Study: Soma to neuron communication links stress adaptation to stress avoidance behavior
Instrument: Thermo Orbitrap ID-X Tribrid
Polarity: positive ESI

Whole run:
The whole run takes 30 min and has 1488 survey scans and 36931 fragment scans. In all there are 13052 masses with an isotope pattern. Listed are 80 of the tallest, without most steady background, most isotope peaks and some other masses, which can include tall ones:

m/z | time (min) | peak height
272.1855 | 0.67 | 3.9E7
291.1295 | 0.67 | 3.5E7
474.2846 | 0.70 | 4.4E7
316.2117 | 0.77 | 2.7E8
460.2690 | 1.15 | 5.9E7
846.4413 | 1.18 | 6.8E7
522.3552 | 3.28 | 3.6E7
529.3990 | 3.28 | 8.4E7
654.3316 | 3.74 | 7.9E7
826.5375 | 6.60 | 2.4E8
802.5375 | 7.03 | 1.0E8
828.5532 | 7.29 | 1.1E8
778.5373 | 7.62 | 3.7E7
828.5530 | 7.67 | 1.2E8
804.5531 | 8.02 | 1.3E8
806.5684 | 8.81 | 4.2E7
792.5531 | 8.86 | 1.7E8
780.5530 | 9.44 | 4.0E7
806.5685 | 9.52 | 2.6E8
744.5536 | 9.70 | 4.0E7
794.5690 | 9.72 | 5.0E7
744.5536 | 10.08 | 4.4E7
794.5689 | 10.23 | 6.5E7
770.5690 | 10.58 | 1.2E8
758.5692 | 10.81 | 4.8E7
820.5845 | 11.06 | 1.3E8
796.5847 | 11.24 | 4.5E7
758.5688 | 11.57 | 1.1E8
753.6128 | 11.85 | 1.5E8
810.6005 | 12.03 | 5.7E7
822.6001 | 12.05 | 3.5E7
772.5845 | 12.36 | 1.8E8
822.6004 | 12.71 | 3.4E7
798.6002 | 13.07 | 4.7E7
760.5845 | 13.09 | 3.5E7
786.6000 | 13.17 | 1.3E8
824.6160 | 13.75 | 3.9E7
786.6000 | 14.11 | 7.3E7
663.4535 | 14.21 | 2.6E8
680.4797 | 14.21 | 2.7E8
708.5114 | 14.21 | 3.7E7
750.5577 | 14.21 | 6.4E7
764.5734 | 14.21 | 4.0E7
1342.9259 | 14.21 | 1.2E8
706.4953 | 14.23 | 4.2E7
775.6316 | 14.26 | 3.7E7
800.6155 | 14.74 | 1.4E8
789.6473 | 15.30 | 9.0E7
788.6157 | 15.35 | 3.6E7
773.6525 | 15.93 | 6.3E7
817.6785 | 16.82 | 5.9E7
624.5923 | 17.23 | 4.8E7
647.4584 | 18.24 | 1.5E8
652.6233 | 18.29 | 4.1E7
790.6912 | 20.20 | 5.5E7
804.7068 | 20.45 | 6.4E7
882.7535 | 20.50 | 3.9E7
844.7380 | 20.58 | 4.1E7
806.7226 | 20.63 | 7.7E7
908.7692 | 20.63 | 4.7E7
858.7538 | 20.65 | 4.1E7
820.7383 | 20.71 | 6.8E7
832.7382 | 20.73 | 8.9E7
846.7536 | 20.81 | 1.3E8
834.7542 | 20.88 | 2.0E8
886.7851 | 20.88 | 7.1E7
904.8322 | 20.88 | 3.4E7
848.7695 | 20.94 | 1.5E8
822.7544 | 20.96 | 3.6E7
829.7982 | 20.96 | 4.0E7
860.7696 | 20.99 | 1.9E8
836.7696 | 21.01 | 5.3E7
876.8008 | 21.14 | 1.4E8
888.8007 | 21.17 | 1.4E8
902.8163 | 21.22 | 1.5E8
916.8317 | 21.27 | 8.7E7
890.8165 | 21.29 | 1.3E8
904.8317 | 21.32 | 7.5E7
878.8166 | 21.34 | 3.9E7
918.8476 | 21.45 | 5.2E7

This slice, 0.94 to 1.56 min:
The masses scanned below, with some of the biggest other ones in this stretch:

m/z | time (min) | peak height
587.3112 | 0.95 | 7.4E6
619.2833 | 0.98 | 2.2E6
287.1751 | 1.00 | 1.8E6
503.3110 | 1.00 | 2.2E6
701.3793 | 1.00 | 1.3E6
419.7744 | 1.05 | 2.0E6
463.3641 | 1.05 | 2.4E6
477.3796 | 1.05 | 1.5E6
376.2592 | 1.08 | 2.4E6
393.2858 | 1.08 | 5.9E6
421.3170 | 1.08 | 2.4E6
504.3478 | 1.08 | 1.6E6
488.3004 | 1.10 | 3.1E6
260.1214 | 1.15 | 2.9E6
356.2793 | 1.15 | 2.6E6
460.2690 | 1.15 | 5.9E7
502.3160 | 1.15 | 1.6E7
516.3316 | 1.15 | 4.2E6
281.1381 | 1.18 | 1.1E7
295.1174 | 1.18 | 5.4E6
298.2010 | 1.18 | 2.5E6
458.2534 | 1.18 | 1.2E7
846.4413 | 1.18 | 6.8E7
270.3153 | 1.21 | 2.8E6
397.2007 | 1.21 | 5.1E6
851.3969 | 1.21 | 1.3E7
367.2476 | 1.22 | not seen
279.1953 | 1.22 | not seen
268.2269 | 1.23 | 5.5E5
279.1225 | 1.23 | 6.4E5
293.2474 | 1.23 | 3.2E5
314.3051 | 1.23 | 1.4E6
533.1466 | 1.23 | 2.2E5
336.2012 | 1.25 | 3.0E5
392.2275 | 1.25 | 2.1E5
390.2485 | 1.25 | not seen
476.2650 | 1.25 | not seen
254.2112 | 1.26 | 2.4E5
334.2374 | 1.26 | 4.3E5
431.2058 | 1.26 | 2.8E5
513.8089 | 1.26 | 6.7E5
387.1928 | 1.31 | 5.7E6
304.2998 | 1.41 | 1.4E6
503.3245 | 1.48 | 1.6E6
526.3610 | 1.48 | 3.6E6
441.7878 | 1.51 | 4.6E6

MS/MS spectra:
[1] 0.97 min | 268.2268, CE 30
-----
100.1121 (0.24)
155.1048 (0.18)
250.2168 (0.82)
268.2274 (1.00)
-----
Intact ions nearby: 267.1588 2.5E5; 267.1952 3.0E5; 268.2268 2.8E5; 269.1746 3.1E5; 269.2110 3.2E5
Composition C16H30NO2+; not identified further.
Peak formulas, by exact mass: 100.1121: C6H14N+; 250.2168: C16H28NO+ loss of H2O; 268.2274: C16H30NO2+ (precursor)

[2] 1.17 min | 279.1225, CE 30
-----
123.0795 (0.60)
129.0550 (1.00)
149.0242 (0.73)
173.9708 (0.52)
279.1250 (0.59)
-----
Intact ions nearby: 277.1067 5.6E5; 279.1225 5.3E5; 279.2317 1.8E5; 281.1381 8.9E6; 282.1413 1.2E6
Ion formula probably C15H19O5+.
Peak formulas, by exact mass: 123.0795: C8H11O+; 129.0550: C6H9O3+; 279.1250: C15H19O5+ (precursor)

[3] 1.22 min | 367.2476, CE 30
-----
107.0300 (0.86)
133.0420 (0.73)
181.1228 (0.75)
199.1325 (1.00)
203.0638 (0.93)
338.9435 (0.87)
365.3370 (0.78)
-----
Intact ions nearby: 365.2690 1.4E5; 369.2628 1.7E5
Ion formula probably C21H35O5+. This ion alone may not settle the call. Some main peaks are unassigned, so the spectrum may be mixed.

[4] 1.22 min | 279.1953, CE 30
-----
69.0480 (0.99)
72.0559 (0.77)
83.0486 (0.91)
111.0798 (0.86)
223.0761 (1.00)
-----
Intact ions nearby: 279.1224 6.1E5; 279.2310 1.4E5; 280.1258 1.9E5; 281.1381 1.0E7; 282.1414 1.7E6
Composition C17H27O3+; not identified further. This scan alone may not settle the call.
Structure candidates for C17H26O3 [M+H]+, most likely first: (3-hydroxy-5,7-dimethyl-1-adamantyl) 2-methylbut-2-enoate, CC=C(C)C(=O)OC12CC3(C)CC(C)(CC(O)(C3)C1)C2, p=9%; C=C(C)C(=O)OC12CC3(C)CC(O)(CC(C)(C3)C1C)C2, p=3%; none of these, p=88%
Peak formulas, by exact mass: 83.0486: C5H7O+; 111.0798: C7H11O+

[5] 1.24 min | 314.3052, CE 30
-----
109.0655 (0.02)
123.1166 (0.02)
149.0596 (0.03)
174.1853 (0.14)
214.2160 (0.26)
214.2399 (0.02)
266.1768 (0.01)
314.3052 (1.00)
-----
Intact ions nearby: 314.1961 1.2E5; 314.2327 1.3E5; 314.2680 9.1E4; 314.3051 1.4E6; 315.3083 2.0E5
Ion C19H40NO2+, likely [M+H]+ of C19H39NO2; structure open.
Peak formulas, by exact mass: 109.0655: C7H9O+; 123.1166: C9H15+; 174.1853: C10H24NO+; 214.2160: C13H28NO+; 314.3052: C19H40NO2+ (precursor)

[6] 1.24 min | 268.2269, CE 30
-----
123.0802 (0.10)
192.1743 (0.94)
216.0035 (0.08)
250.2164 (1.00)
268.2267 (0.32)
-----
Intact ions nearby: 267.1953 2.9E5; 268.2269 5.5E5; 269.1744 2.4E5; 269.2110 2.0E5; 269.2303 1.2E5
Composition C16H30NO2+; not identified further.
Peak formulas, by exact mass: 123.0802: C8H11O+; 192.1743: C13H22N+ loss of C3H8O2; 250.2164: C16H28NO+ loss of H2O; 268.2267: C16H30NO2+ (precursor)

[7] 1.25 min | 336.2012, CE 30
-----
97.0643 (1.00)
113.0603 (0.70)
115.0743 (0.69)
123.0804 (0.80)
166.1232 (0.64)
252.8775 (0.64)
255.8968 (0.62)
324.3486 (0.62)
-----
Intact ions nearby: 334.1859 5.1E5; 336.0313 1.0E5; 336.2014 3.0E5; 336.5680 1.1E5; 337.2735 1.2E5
Ion formula probably C15H30NO7+. This scan alone may not settle the call.
Peak formulas, by exact mass: 97.0643: C6H9O+; 113.0603: C6H9O2+; 115.0743: C6H11O2+; 123.0804: C8H11O+; 166.1232: C10H16NO+

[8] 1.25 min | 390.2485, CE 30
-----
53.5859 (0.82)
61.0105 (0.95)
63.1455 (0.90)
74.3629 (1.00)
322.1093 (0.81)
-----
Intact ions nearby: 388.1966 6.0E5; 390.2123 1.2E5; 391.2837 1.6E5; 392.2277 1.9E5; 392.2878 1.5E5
Ion formula probably C19H36NO7+. This scan alone may not settle the call. Some main peaks are unassigned, so the spectrum may be mixed.

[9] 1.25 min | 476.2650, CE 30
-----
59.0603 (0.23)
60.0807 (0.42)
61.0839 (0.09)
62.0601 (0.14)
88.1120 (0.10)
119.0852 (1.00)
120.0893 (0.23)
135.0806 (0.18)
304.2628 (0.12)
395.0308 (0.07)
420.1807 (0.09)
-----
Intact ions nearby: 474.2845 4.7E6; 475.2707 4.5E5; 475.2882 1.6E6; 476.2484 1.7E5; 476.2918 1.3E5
By mass alone: 135.0806 C9H11O+, 119.0852 C9H11+, 88.1120 C5H14N+, 62.0601 C2H8NO+, 60.0807 C3H10N+, 59.0603 C2H7N2+. Ranked ion formulas (unconfirmed): C27H34N5O3+, score 0.09. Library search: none.

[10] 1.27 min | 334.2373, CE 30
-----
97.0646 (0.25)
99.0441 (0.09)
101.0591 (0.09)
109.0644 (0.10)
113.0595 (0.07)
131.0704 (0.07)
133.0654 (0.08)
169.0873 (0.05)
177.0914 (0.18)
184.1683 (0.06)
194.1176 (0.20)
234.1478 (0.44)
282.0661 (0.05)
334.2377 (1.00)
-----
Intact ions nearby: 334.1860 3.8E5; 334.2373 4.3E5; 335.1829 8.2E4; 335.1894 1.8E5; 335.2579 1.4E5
Ion C20H32NO3+, likely [M+H]+ of C20H31NO3; structure open.
Peak formulas, by exact mass: 97.0646: C6H9O+; 99.0441: C5H7O2+; 101.0591: C5H9O2+; 109.0644: C7H9O+; 113.0595: C6H9O2+; 131.0704: C6H11O3+; 133.0654: C9H9O+; 169.0873: C12H11N+•; 177.0914: C11H13O2+; 184.1683: C11H22NO+; 194.1176: C11H16NO2+; 234.1478: C14H20NO2+; 334.2377: C20H32NO3+ (precursor)

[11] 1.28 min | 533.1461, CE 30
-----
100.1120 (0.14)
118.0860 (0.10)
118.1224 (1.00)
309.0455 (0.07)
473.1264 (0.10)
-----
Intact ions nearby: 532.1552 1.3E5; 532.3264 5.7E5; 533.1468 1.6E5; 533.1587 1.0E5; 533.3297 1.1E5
By mass alone: 118.1224 C6H16NO+, 118.0860 C5H12NO2+, 100.1120 C6H14N+. No confident formula. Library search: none. The spectrum may be mixed.

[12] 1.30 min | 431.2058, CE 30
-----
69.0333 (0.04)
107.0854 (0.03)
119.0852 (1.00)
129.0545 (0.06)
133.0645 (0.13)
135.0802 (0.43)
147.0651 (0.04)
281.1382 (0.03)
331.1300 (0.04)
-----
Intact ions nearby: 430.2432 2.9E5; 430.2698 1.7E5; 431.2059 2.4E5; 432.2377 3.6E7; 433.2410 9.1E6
Ion formula probably C24H31O7+.
Peak formulas, by exact mass: 69.0333: C4H5O+; 119.0852: C9H11+; 129.0545: C6H9O3+; 133.0645: C9H9O+; 135.0802: C9H11O+

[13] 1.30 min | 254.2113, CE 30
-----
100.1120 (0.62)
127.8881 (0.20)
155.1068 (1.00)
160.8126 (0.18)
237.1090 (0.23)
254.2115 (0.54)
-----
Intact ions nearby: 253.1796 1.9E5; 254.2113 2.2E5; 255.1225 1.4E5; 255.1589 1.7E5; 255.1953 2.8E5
Composition C15H28NO2+; not identified further.
Peak formulas, by exact mass: 100.1120: C6H14N+; 155.1068: C9H15O2+ loss of C6H13N; 254.2115: C15H28NO2+ (precursor)

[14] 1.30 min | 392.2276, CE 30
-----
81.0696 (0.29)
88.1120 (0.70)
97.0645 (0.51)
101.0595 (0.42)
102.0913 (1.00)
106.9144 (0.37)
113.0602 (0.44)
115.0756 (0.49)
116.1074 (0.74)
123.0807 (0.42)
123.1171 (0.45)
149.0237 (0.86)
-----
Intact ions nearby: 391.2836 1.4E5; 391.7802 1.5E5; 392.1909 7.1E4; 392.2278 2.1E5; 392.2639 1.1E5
Ion formula probably C18H34NO8+. The spectrum may be mixed.
Peak formulas, by exact mass: 81.0696: C6H9+; 88.1120: C5H14N+; 97.0645: C6H9O+; 101.0595: C5H9O2+; 102.0913: C5H12NO+; 113.0602: C6H9O2+; 115.0756: C6H11O2+; 116.1074: C6H14NO+; 123.0807: C8H11O+; 123.1171: C9H15+; 149.0237: C8H5O3+

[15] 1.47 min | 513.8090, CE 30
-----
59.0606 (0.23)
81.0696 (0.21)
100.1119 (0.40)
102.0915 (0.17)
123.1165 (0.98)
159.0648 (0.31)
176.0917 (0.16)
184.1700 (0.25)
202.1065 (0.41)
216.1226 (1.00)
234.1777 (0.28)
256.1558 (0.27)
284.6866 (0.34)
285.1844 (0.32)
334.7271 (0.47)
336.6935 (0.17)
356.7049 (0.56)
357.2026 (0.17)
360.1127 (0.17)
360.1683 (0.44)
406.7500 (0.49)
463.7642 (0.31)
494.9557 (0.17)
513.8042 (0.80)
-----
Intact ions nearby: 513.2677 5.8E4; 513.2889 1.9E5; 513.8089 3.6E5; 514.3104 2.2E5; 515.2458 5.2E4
By mass alone: 159.0648 C7H11O4+, 123.1165 C9H15+, 102.0915 C5H12NO+, 100.1119 C6H14N+, 81.0696 C6H9+, 59.0606 C2H7N2+. No confident formula. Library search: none. The spectrum may be mixed.

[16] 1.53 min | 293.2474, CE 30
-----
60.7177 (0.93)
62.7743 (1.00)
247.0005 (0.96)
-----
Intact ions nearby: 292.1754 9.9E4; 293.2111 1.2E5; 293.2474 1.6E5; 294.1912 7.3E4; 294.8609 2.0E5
Ion formula probably C19H33O2+. This scan alone may not settle the call. Some main peaks are unassigned, so the spectrum may be mixed. The spectrum may be mixed.

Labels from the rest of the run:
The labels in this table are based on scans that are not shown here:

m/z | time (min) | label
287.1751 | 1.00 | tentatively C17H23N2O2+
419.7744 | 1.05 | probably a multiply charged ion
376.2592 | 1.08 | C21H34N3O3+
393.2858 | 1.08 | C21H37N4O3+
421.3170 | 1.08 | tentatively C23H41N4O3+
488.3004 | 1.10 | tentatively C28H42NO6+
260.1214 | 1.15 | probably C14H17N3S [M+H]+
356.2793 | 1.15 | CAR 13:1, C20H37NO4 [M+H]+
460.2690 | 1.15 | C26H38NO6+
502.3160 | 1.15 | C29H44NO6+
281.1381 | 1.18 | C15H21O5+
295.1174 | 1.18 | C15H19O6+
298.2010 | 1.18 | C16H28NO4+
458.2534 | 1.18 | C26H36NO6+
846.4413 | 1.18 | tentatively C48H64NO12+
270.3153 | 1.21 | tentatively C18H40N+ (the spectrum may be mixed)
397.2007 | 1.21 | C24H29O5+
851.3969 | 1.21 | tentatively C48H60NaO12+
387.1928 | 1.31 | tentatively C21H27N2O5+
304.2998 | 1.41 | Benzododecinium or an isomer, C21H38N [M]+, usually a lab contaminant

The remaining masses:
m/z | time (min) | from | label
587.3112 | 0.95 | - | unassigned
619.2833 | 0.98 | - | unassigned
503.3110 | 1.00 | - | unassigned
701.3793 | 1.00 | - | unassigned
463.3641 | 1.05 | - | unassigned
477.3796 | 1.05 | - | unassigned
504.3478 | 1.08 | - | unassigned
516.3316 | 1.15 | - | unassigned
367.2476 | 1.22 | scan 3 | tentatively C21H35O5+ (the spectrum may be mixed) (not in the survey scan, so doubtful)
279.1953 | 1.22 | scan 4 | probably C17H27O3+ (not in the survey scan, so doubtful)
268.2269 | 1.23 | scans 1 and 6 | C16H30NO2+
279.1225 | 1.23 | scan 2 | tentatively C15H19O5+
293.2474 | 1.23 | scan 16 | tentatively C19H33O2+ (the spectrum may be mixed)
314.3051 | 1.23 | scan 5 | probably C19H39NO2 [M+H]+
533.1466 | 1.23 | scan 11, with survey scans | probably an isotope peak of 531.1522
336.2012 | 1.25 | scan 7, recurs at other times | tentatively C15H30NO7+ (perhaps background, or a peak's tail)
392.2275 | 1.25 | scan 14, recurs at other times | tentatively C18H34NO8+ (the spectrum may be mixed) (perhaps background, or a peak's tail)
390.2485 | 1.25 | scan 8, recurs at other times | tentatively C19H36NO7+ (the spectrum may be mixed) (not in the survey scan, so doubtful) (perhaps background, or a peak's tail)
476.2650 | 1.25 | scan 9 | unassigned
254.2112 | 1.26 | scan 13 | C15H28NO2+
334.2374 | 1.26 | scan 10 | probably C20H31NO3 [M+H]+
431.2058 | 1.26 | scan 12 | tentatively C24H31O7+
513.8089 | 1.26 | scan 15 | unassigned
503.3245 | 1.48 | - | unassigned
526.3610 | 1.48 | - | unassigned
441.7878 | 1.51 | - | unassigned